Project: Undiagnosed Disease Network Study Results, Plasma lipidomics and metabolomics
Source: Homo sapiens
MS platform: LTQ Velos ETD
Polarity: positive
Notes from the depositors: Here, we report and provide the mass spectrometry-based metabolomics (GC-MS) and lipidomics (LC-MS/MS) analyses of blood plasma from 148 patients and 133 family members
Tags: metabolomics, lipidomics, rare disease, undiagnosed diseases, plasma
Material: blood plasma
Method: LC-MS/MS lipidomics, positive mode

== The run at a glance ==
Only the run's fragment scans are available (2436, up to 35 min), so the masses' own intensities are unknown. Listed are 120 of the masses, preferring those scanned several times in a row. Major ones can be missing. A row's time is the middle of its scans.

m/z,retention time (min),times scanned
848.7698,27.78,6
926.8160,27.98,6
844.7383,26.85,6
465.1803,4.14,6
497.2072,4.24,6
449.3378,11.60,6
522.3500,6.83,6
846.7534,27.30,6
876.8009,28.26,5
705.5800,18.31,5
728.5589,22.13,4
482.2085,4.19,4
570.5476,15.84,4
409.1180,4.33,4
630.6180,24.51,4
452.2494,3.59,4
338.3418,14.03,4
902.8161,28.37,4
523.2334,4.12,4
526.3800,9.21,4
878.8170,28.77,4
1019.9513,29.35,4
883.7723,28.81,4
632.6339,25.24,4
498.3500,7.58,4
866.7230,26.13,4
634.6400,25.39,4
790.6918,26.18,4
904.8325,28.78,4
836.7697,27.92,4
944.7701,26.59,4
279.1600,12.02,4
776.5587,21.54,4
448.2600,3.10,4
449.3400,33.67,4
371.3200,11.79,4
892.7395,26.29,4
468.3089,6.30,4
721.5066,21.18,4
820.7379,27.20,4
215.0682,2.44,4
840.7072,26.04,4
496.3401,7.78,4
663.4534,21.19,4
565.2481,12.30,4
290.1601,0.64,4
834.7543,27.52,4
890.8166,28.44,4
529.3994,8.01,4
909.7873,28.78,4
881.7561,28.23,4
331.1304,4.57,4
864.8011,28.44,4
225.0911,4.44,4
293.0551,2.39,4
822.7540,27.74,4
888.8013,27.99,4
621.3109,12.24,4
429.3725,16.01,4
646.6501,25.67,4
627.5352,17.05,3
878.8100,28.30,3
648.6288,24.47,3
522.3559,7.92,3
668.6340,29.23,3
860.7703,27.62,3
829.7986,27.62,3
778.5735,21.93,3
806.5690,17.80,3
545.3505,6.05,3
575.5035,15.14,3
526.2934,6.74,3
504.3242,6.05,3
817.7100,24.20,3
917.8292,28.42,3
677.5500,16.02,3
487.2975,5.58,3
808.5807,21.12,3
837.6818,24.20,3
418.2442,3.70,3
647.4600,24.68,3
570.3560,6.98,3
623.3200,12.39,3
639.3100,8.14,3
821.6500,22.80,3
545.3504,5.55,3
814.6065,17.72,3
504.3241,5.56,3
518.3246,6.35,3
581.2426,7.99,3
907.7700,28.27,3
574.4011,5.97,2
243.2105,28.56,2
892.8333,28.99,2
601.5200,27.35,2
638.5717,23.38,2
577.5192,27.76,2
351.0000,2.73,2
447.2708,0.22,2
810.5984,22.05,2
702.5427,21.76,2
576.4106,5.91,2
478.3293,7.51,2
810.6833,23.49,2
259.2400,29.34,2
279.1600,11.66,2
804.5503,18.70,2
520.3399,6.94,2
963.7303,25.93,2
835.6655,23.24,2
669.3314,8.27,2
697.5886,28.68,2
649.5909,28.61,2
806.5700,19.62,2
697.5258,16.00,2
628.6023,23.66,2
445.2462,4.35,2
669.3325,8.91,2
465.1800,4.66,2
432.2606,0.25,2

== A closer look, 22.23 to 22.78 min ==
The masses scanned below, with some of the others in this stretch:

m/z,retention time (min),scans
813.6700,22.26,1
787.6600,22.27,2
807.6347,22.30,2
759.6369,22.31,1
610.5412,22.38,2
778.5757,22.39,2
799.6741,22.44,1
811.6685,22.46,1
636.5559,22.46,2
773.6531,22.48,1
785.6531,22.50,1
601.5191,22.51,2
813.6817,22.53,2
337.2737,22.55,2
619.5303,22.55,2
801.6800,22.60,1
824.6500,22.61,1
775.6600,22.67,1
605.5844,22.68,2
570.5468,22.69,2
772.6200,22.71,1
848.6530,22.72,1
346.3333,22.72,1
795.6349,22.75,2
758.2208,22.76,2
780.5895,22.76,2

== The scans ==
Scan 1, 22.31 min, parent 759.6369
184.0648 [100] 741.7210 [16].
Likely the lipid SM 38:1;O2 (C43H87N2O6P, [M+H]+). Estimated probability 0.78.

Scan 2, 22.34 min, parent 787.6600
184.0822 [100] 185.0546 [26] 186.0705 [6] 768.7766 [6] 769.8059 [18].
Tentative composition C45H90N2O6P+. What was isolated is the M+2 isotope of that ion.

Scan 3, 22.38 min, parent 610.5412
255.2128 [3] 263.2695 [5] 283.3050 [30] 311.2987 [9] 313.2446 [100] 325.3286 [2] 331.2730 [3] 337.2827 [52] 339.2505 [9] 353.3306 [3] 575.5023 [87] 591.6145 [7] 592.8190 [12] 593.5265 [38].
Tentative composition C37H72NO5+.

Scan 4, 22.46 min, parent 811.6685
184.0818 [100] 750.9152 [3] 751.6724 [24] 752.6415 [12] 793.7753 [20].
Tentative composition C47H92N2O6P+. This scan alone may not settle the call.

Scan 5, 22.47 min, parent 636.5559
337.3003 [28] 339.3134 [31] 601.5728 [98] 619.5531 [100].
Likely inorganic or metal-containing ion. Estimated probability 0.80.

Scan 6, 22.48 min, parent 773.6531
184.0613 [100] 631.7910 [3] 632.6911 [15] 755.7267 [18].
Tentative composition C44H90N2O6P+. This scan alone may not settle the call.

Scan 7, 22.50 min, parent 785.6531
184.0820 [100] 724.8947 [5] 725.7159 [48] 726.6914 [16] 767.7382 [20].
Tentative composition C45H90N2O6P+.

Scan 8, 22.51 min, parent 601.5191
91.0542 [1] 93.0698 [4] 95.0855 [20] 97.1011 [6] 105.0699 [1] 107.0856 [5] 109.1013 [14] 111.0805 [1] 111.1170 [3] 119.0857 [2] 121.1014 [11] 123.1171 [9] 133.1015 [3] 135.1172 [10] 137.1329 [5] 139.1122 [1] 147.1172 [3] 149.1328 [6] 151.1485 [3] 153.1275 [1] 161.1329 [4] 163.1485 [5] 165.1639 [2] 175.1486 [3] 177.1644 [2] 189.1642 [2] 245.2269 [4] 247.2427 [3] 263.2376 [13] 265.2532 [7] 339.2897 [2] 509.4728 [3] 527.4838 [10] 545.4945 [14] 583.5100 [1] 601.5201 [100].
Tentative composition C39H69O4+. Estimated probability 0.85.
Peak formulas, by exact mass:
- 601.5201: precursor
- 583.5100: C39H67O3+ (H2O lost)
- 545.4945: C36H65O3+ (C3H4O lost)
- 527.4838: C36H63O2+ (C3H6O2 lost)
- 509.4728: C36H61O+ (C3H8O3 lost)
- 339.2897: C21H39O3+
- 265.2532: C18H33O+
- 263.2376: C18H31O+
- 247.2427: C18H31+
- 245.2269: C18H29+
- 189.1642: C14H21+
- 177.1644: C13H21+
- 175.1486: C13H19+
- 165.1639: C12H21+
- 163.1485: C12H19+
- 161.1329: C12H17+
- 153.1275: C10H17O+
- 151.1485: C11H19+
- 149.1328: C11H17+
- 147.1172: C11H15+
- 139.1122: C9H15O+
- 137.1329: C10H17+
- 135.1172: C10H15+
- 133.1015: C10H13+
- 123.1171: C9H15+
- 121.1014: C9H13+
- 119.0857: C9H11+
- 111.1170: C8H15+
- 111.0805: C7H11O+
- 109.1013: C8H13+
- 107.0856: C8H11+
- 105.0699: C8H9+
- 97.1011: C7H13+
- 95.0855: C7H11+
- 93.0698: C7H9+
- 91.0542: C7H7+

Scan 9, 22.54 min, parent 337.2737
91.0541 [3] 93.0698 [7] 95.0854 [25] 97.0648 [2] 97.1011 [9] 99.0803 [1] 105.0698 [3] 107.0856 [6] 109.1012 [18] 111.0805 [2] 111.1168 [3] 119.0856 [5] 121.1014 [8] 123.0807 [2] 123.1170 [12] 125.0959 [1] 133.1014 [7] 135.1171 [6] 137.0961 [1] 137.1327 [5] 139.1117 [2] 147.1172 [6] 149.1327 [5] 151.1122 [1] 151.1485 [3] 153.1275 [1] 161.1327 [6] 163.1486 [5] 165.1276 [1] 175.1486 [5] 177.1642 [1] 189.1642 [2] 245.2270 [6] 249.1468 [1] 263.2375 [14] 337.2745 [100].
A weak lead: MG 18:2, C21H38O4, [M+H-H2O]+. Estimated probability 0.65.
Peak formulas, by exact mass:
- 337.2745: precursor
- 263.2375: C18H31O+ (C3H6O2 lost)
- 245.2270: C18H29+ (C3H8O3 lost)
- 189.1642: C14H21+ (C7H16O3 lost)
- 177.1642: C13H21+ (C8H16O3 lost)
- 175.1486: C13H19+ (C8H18O3 lost)
- 165.1276: C11H17O+ (C10H20O2 lost)
- 163.1486: C12H19+ (C9H18O3 lost)
- 161.1327: C12H17+ (C9H20O3 lost)
- 153.1275: C10H17O+ (C11H20O2 lost)
- 151.1485: C11H19+ (C10H18O3 lost)
- 151.1122: C10H15O+ (C11H22O2 lost)
- 149.1327: C11H17+ (C10H20O3 lost)
- 147.1172: C11H15+ (C10H22O3 lost)
- 139.1117: C9H15O+ (C12H22O2 lost)
- 137.1327: C10H17+
- 137.0961: C9H13O+
- 135.1171: C10H15+
- 133.1014: C10H13+
- 125.0959: C8H13O+
- 123.1170: C9H15+
- 123.0807: C8H11O+
- 121.1014: C9H13+
- 119.0856: C9H11+
- 111.1168: C8H15+
- 111.0805: C7H11O+
- 109.1012: C8H13+
- 107.0856: C8H11+
- 105.0698: C8H9+
- 99.0803: C6H11O+
- 97.1011: C7H13+
- 97.0648: C6H9O+
- 95.0854: C7H11+
- 93.0698: C7H9+
- 91.0541: C7H7+

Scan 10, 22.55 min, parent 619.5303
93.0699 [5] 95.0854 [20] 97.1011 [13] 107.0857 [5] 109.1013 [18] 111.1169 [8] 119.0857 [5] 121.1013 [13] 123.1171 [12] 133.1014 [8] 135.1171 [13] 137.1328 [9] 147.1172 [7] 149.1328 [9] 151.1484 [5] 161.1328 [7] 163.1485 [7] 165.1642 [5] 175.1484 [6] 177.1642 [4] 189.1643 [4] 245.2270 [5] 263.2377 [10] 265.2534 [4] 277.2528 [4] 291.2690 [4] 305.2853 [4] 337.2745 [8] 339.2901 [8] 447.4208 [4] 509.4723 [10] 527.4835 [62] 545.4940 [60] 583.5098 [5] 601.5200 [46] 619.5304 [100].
Ion C39H71O5+, likely [M+H]+ of C39H70O5; structure open. Estimated probability 0.85.
Peak formulas, by exact mass:
- 619.5304: precursor
- 601.5200: C39H69O4+ (H2O lost)
- 583.5098: C39H67O3+ (2 H2O lost)
- 545.4940: C36H65O3+ (C3H6O2 lost)
- 527.4835: C36H63O2+ (C3H8O3 lost)
- 509.4723: C36H61O+
- 447.4208: C30H55O2+ (C9H16O3 lost)
- 339.2901: C21H39O3+
- 337.2745: C21H37O3+
- 305.2853: C21H37O+
- 291.2690: C20H35O+
- 277.2528: C19H33O+
- 265.2534: C18H33O+
- 263.2377: C18H31O+
- 245.2270: C18H29+
- 189.1643: C14H21+
- 177.1642: C13H21+
- 175.1484: C13H19+
- 165.1642: C12H21+
- 163.1485: C12H19+
- 161.1328: C12H17+
- 151.1484: C11H19+
- 149.1328: C11H17+
- 147.1172: C11H15+
- 137.1328: C10H17+
- 135.1171: C10H15+
- 133.1014: C10H13+
- 123.1171: C9H15+
- 121.1013: C9H13+
- 119.0857: C9H11+
- 111.1169: C8H15+
- 109.1013: C8H13+
- 107.0857: C8H11+
- 97.1011: C7H13+
- 95.0854: C7H11+
- 93.0699: C7H9+

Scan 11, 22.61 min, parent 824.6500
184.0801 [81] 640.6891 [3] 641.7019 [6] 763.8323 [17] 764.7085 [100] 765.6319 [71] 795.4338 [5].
Tentative composition C48H91NO7P+. This scan alone may not settle the call.

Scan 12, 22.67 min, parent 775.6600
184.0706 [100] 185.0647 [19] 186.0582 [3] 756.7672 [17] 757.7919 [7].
Tentative composition C44H90N2O6P+. What was isolated is the M+2 isotope of that ion.

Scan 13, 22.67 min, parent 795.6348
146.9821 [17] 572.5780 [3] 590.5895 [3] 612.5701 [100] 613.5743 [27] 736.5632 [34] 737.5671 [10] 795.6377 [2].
Ion C44H89N2NaO6P+, likely [M+Na]+ of C44H89N2O6P; structure open. Estimated probability 0.78.
Peak formulas, by exact mass:
- 795.6377: precursor
- 736.5632: C41H80NNaO6P+ (C3H9N lost)
- 146.9821: C2H5NaO4P+

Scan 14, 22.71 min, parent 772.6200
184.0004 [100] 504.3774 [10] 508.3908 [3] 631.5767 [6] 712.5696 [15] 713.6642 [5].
Likely the lipid PC O-36:2 (C44H86NO7P, [M+H]+). This scan alone may not settle the call. Estimated probability 0.74.
Peak formulas, by exact mass:
- 631.5767: C38H80O4P+ (C6H7NO3 lost)
- 184.0004: C3H7NO6P+

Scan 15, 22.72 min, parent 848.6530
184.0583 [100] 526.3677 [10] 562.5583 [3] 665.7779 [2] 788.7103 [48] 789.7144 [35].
Composition C50H91NO7P+; not identified further. This scan alone may not settle the call.

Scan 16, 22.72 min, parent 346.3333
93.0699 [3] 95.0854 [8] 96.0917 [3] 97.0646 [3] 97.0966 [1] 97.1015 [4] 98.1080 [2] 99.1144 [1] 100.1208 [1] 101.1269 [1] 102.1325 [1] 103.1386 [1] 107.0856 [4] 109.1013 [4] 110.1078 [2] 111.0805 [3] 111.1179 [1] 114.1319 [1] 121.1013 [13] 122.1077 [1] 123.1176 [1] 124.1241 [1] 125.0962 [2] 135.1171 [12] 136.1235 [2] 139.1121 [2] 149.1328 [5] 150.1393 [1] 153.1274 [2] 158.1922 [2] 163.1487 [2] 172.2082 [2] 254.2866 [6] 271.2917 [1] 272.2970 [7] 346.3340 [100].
Low-mass fragments fit 139.1121 C9H15O+, 135.1171 C10H15+, 123.1176 C9H15+, 121.1013 C9H13+, 109.1013 C8H13+, 107.0856 C8H11+, 97.1015 C7H13+, 95.0854 C7H11+, 93.0699 C7H9+. Formula candidates: C20H44NO3+ 0.15. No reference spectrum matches.

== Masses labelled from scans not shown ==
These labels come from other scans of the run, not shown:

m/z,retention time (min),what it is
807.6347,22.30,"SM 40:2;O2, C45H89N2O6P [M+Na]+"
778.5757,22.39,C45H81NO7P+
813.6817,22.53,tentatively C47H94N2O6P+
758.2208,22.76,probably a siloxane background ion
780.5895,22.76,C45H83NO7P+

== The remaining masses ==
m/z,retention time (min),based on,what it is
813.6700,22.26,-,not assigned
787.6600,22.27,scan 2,perhaps an isotope peak of C45H90N2O6P+
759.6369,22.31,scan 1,"likely SM 38:1;O2, C43H87N2O6P [M+H]+"
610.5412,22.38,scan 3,tentatively C37H72NO5+
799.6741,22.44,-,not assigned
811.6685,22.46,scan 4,tentatively C47H92N2O6P+
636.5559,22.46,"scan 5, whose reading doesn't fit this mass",not assigned
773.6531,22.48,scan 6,tentatively C44H90N2O6P+
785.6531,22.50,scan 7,tentatively C45H90N2O6P+
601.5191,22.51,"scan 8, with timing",probably [M+H-H2O]+ of the molecule that gives 619.5303 (C39H70O5)
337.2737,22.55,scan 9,"tentatively MG 18:2, C21H38O4 [M+H-H2O]+"
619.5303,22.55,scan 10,probably C39H70O5 [M+H]+
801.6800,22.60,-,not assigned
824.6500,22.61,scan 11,tentatively C48H91NO7P+
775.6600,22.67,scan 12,perhaps an isotope peak of C44H90N2O6P+
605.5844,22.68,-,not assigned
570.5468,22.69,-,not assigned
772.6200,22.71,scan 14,"likely PC O-36:2, C44H86NO7P [M+H]+"
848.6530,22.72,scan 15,probably C50H91NO7P+
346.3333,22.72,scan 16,not assigned
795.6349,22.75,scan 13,probably C44H89N2O6P [M+Na]+

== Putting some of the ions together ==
- At 22.55 min, 2 masses probably come from one molecule, C39H70O5: 619.5303 [M+H]+ and 601.5191 [M+H-H2O]+.